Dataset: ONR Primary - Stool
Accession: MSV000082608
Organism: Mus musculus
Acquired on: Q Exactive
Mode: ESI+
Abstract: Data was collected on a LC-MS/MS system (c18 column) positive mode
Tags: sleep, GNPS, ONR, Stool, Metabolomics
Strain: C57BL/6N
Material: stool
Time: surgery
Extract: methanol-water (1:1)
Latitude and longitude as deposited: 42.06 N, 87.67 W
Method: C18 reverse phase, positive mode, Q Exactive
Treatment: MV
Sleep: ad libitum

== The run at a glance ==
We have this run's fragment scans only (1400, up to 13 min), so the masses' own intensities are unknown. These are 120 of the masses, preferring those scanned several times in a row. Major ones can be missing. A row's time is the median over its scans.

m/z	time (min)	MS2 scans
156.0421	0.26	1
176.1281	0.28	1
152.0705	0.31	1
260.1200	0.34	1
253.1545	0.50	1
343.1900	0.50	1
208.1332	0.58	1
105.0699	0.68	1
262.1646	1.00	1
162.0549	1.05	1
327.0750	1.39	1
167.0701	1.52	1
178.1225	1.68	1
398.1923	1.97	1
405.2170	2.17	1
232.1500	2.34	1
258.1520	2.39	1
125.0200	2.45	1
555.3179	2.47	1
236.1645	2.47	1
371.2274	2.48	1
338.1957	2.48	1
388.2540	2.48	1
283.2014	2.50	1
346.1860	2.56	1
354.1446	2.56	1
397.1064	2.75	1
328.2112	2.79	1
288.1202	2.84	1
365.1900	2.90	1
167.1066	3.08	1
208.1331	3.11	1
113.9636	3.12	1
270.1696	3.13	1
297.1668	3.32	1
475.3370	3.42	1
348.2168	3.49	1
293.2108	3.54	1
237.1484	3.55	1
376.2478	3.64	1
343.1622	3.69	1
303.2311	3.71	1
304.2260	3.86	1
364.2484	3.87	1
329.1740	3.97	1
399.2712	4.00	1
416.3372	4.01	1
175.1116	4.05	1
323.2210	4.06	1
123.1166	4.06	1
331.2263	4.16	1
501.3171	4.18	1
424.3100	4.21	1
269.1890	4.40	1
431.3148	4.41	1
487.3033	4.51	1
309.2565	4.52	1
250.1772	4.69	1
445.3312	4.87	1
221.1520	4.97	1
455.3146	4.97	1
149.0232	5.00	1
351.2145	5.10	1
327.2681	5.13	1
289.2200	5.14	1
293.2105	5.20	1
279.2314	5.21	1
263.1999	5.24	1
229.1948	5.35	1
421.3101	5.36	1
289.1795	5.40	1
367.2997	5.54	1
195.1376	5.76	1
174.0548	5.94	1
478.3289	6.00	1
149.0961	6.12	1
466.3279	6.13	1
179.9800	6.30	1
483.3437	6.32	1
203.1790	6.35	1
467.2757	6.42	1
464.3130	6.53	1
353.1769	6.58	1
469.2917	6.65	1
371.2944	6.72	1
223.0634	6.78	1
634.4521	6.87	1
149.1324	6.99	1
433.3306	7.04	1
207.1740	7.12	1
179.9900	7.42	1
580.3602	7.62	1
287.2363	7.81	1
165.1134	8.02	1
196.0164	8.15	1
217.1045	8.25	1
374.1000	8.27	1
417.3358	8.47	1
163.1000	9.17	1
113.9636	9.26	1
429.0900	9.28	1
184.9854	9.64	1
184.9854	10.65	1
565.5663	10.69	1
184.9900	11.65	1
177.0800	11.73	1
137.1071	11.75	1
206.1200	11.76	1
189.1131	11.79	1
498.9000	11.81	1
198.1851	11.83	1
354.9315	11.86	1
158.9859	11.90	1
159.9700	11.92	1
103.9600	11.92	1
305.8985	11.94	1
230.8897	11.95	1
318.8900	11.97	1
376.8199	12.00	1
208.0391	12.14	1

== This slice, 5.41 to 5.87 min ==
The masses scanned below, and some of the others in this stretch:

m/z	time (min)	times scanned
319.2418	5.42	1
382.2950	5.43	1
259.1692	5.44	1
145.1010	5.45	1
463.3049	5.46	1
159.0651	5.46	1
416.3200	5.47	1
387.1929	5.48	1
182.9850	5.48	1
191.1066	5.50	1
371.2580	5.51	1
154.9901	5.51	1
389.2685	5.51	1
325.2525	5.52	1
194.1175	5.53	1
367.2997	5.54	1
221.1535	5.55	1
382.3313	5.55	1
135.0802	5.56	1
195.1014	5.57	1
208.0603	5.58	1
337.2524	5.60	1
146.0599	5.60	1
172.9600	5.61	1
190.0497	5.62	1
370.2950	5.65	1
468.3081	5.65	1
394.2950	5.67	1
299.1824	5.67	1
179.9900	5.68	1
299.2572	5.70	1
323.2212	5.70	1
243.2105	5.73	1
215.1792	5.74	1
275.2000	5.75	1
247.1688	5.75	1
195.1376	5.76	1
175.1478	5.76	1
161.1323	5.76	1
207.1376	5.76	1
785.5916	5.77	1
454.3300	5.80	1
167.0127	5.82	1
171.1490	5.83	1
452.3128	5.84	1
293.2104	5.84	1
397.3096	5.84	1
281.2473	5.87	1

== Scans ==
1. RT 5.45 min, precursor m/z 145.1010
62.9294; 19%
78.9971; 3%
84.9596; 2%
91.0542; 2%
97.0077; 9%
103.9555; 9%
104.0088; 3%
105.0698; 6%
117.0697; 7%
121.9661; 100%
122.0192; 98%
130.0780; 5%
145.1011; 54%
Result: Tentative composition C11H13+. May be an in-source fragment. Much of the strong signal is not assigned to this ion.

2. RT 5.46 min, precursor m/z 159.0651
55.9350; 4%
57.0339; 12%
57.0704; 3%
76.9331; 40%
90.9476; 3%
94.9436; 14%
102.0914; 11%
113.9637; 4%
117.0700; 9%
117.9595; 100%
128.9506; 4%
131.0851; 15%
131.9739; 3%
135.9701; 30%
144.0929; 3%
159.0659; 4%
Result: Likely inorganic or metal-containing ion. This scan alone may not settle the call.

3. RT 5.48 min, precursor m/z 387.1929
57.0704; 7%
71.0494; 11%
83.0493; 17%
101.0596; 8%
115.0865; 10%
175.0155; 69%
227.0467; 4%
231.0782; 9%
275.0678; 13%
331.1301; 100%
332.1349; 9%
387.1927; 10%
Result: Tentative composition C21H27N2O5+.
Fragment ions:
- m/z 57.0704 C4H9+
- m/z 71.0494 C4H7O+
- m/z 83.0493 C5H7O+
- m/z 101.0596 C5H9O2+
- m/z 115.0865 C5H11N2O+
- m/z 331.1301 C17H19N2O5+ (loss of C4H8)
- m/z 387.1927 C21H27N2O5+ precursor

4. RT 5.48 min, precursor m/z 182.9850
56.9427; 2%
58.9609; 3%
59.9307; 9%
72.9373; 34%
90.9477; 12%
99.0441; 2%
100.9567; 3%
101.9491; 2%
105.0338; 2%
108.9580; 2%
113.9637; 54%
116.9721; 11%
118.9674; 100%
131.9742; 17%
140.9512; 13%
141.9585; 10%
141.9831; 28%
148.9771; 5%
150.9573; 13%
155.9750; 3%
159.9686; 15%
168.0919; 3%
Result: Likely inorganic or metal-containing ion.

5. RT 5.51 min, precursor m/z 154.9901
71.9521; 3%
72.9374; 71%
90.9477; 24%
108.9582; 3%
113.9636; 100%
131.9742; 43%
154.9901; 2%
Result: Likely inorganic or metal-containing ion.

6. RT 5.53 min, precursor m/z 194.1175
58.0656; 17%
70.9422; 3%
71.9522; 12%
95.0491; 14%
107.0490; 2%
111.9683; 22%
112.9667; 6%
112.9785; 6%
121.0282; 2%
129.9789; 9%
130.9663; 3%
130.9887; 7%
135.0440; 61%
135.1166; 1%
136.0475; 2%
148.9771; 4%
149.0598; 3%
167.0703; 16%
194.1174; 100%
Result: Ion C11H16NO2+, likely [M]+ of C11H16NO2; structure open.
Fragment ions:
- m/z 58.0656 C3H8N+
- m/z 95.0491 C6H7O+ (loss of C5H9NO)
- m/z 135.0440 C8H7O2+ (loss of C3H9N)
- m/z 149.0598 C9H9O2+ (loss of C2H7N)
- m/z 194.1174 C11H16NO2+ precursor
Structure candidates for C11H16NO2 [M]+, most likely first:
- 0.48 (4-carboxyphenyl)methyl-trimethylazanium, C[N+](C)(C)Cc1ccc(C(=O)O)cc1
- 0.03 (3-carboxyphenyl)methyl-trimethylazanium, C[N+](C)(C)Cc1cccc(C(=O)O)c1
- 0.49 something else

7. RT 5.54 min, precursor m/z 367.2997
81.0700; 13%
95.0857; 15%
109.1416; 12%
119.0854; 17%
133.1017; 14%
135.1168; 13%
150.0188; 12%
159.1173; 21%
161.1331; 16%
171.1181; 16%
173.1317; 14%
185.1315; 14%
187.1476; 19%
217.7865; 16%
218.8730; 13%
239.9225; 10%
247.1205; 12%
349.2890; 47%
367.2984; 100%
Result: Tentative composition C26H39O+.
Fragment ions:
- m/z 81.0700 C6H9+
- m/z 95.0857 C7H11+
- m/z 119.0854 C9H11+
- m/z 133.1017 C10H13+
- m/z 135.1168 C10H15+
- m/z 159.1173 C12H15+
- m/z 161.1331 C12H17+
- m/z 173.1317 C13H17+
- m/z 185.1315 C14H17+
- m/z 187.1476 C14H19+
- m/z 349.2890 C26H37+ (loss of H2O)
- m/z 367.2984 C26H39O+ precursor
Structure candidates for C26H38O [M+H]+, most likely first:
- 0.10 C=C1C=CC(=C2CCC3C4CCC5CC(O)CCC5(C)C4CCC23C)CC1
- 0.90 something else

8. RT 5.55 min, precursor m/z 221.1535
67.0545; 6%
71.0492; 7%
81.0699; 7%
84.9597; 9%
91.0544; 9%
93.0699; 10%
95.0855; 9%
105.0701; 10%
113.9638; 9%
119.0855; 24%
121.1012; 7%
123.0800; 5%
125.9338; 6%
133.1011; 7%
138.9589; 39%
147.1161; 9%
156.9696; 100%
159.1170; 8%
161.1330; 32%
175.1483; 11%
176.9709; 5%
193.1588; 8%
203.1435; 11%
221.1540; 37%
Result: Ion C14H21O2+, likely [M+H]+ of C14H20O2; structure open. Much of the strong signal is not assigned to this ion.

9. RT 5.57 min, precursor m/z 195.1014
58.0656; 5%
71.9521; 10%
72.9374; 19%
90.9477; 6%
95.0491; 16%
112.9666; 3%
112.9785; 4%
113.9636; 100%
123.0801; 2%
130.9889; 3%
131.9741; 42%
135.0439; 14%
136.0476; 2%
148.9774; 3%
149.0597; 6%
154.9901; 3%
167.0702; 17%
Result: Ion C11H15O3+, likely [M+H]+ of C11H14O3; structure open. Much of the strong signal is not assigned to this ion.

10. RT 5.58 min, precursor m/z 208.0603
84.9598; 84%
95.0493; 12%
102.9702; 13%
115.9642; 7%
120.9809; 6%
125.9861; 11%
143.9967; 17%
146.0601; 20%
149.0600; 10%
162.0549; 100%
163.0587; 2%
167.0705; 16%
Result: Ion C10H10NO4+, likely [M+H]+ of C10H9NO4; structure open. Much of the strong signal is not assigned to this ion.

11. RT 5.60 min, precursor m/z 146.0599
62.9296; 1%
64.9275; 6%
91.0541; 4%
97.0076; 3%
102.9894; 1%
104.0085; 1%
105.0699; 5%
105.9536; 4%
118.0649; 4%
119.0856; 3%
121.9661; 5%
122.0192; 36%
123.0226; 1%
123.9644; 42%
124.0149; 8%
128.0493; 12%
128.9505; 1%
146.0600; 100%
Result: Ion formula C9H8NO+; adduct and structure open.

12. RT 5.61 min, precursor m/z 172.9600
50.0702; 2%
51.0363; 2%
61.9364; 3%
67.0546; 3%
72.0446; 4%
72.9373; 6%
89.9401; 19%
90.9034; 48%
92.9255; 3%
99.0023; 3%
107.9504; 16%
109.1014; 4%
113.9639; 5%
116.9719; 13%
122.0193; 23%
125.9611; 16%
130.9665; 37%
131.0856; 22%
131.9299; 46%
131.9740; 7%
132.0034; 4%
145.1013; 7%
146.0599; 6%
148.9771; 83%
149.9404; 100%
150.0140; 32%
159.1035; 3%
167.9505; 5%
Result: Likely inorganic or metal-containing ion.

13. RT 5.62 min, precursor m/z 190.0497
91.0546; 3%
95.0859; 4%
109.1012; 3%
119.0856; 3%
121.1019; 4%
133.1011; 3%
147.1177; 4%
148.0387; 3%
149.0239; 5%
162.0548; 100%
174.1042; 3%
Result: Tentatively Kynurenic acid, O=C(O)c1cc(=O)c2ccccc2[nH]1 or a related isomer (C10H7NO3, [M+H]+). Class: Quinolines and derivatives.
Fragment ions:
- m/z 149.0239 C8H5O3+ (loss of C2H3N)
- m/z 162.0548 C9H8NO2+ (loss of CO)
Structure candidates for C10H7NO3 [M+H]+, most likely first:
- 0.25 Kynurenic acid, O=C(O)c1cc(=O)c2ccccc2[nH]1
- 0.07 8-hydroxy-2-quinolinecarboxylic acid, O=C(O)c1ccc2cccc(O)c2n1
- 0.68 something else

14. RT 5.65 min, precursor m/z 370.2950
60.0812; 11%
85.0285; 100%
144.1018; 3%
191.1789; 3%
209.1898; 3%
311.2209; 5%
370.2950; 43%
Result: Ion C21H40NO4+, likely [M]+ of C21H40NO4; structure open.
Fragment ions:
- m/z 60.0812 C3H10N+
- m/z 85.0285 C4H5O2+
- m/z 311.2209 C18H31O4+ (loss of C3H9N)
- m/z 370.2950 C21H40NO4+ precursor

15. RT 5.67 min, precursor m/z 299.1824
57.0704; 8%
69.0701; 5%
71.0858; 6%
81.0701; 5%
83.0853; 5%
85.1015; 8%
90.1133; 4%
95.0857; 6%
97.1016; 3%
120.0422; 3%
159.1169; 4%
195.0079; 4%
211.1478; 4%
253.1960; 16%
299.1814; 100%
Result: Ion formula C14H28NaO5+; adduct and structure open. Another ion of the same compound would help confirm this.
Fragment ions:
- m/z 57.0704 C4H9+
- m/z 69.0701 C5H9+
- m/z 71.0858 C5H11+
- m/z 81.0701 C6H9+
- m/z 83.0853 C6H11+
- m/z 85.1015 C6H13+
- m/z 95.0857 C7H11+
- m/z 97.1016 C7H13+
- m/z 159.1169 C12H15+
- m/z 299.1814 C14H28NaO5+ precursor

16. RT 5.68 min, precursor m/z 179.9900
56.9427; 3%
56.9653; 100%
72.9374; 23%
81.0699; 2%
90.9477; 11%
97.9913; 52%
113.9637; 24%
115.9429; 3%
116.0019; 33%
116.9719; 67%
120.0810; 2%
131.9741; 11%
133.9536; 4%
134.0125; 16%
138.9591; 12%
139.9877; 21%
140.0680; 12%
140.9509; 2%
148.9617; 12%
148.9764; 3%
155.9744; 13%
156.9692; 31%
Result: Likely inorganic or metal-containing ion.

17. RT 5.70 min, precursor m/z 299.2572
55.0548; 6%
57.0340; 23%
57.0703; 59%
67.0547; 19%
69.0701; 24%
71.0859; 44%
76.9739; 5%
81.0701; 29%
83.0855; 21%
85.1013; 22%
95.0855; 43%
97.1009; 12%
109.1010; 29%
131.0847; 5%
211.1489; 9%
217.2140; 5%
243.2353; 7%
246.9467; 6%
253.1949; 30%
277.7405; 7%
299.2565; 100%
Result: Tentatively the lipid MG 15:0 (C18H36O4, [M+H-H2O]+).
Fragment ions:
- m/z 55.0548 C4H7+
- m/z 57.0340 C3H5O+
- m/z 57.0703 C4H9+
- m/z 67.0547 C5H7+
- m/z 69.0701 C5H9+
- m/z 71.0859 C5H11+
- m/z 81.0701 C6H9+
- m/z 83.0855 C6H11+
- m/z 85.1013 C6H13+
- m/z 95.0855 C7H11+
- m/z 97.1009 C7H13+
- m/z 109.1010 C8H13+
- m/z 131.0847 C10H11+
- m/z 299.2565 C18H35O3+ precursor

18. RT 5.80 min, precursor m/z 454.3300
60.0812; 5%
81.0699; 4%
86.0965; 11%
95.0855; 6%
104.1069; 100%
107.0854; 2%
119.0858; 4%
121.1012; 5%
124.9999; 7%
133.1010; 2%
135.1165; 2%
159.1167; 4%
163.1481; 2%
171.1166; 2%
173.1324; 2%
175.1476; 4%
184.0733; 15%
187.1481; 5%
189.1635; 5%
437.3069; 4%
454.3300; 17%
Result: Likely the lipid LPC O-14:0 (C22H48NO6P, [M+H]+).
Fragment ions:
- m/z 60.0812 C3H10N+
- m/z 86.0965 C5H12N+
- m/z 95.0855 C7H11+
- m/z 104.1069 C5H14NO+
- m/z 121.1012 C9H13+
- m/z 124.9999 C2H6O4P+
- m/z 184.0733 C5H15NO4P+
- m/z 187.1481 C14H19+
- m/z 189.1635 C14H21+
- m/z 454.3300 C22H49NO6P+ precursor

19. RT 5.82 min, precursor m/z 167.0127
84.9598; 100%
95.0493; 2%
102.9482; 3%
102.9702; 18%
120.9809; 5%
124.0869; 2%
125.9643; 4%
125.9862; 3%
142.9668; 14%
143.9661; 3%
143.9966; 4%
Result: Likely inorganic or metal-containing ion.

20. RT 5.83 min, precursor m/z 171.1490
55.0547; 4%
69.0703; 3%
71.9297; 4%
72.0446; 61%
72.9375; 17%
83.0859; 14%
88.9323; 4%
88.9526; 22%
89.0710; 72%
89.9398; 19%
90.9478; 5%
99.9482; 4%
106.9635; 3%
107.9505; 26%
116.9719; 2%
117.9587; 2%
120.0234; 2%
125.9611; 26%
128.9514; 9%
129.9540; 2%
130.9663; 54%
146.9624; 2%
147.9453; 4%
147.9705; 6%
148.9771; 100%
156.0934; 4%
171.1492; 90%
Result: Tentative composition C9H19N2O+.

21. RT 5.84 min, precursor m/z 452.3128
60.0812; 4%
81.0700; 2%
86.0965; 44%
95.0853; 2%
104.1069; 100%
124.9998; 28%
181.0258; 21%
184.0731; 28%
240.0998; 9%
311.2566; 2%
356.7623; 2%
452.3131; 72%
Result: Ion C22H47NO6P+, likely [M+H]+ of C22H46NO6P; structure open. Class: Glycerophospholipids.
Fragment ions:
- m/z 60.0812 C3H10N+
- m/z 86.0965 C5H12N+
- m/z 104.1069 C5H14NO+
- m/z 124.9998 C2H6O4P+
- m/z 181.0258 C5H10O5P+
- m/z 184.0731 C5H15NO4P+
- m/z 240.0998 C8H19NO5P+
- m/z 452.3131 C22H47NO6P+ precursor

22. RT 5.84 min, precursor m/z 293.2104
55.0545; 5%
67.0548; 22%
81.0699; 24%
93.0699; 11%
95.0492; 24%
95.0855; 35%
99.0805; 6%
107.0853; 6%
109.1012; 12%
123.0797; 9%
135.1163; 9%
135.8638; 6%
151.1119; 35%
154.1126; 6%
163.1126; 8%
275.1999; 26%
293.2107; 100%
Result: Ion formula C18H29O3+; adduct and structure open. This scan alone may not settle the call.
Fragment ions:
- m/z 55.0545 C4H7+
- m/z 67.0548 C5H7+
- m/z 81.0699 C6H9+
- m/z 93.0699 C7H9+
- m/z 95.0492 C6H7O+
- m/z 95.0855 C7H11+
- m/z 99.0805 C6H11O+
- m/z 107.0853 C8H11+
- m/z 109.1012 C8H13+
- m/z 123.0797 C8H11O+
- m/z 135.1163 C10H15+
- m/z 151.1119 C10H15O+
- m/z 163.1126 C11H15O+
- m/z 275.1999 C18H27O2+ (loss of H2O)
- m/z 293.2107 C18H29O3+ precursor

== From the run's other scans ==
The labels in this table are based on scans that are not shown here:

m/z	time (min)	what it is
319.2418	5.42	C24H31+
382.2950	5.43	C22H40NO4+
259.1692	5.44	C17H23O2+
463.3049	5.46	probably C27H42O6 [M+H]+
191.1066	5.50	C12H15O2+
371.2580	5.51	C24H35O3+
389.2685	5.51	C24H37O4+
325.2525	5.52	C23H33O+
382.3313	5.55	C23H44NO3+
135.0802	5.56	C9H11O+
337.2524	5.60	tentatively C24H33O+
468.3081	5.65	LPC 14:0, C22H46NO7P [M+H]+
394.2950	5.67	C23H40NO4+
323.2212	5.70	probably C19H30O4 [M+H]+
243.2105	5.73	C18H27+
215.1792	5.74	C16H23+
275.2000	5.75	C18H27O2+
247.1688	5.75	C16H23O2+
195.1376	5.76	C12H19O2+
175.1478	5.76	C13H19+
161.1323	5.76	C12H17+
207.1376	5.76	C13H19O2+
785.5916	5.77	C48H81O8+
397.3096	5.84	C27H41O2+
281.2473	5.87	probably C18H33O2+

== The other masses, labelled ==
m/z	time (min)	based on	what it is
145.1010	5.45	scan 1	tentatively C11H13+ (the spectrum may be mixed)
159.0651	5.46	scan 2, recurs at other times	probably an inorganic or metal-containing ion (perhaps background, or a peak's tail)
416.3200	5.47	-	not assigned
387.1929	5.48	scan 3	tentatively C21H27N2O5+
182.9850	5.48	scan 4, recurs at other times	probably an inorganic or metal-containing ion (perhaps background, or a peak's tail)
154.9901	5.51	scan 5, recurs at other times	probably an inorganic or metal-containing ion (perhaps background, or a peak's tail)
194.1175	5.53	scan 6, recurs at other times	probably C11H16NO2 [M]+ (perhaps background, or a peak's tail)
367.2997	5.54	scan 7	tentatively C26H39O+
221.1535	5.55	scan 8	probably C14H20O2 [M+H]+ (the spectrum may be mixed)
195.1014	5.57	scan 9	probably C11H14O3 [M+H]+ (the spectrum may be mixed)
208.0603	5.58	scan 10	probably C10H9NO4 [M+H]+ (the spectrum may be mixed)
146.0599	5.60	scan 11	probably C9H8NO+
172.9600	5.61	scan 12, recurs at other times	probably an inorganic or metal-containing ion (perhaps background, or a peak's tail)
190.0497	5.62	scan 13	tentatively Kynurenic acid or an isomer, C10H7NO3 [M+H]+
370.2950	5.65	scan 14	probably C21H40NO4 [M]+
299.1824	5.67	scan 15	probably C14H28NaO5+
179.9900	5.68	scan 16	probably an inorganic or metal-containing ion
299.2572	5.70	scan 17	tentatively MG 15:0, C18H36O4 [M+H-H2O]+
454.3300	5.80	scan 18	likely LPC O-14:0, C22H48NO6P [M+H]+
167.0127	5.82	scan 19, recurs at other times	probably an inorganic or metal-containing ion (perhaps background, or a peak's tail)
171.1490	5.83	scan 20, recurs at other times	tentatively C9H19N2O+ (perhaps background, or a peak's tail)
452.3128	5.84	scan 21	probably C22H46NO6P [M+H]+
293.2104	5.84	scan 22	probably C18H29O3+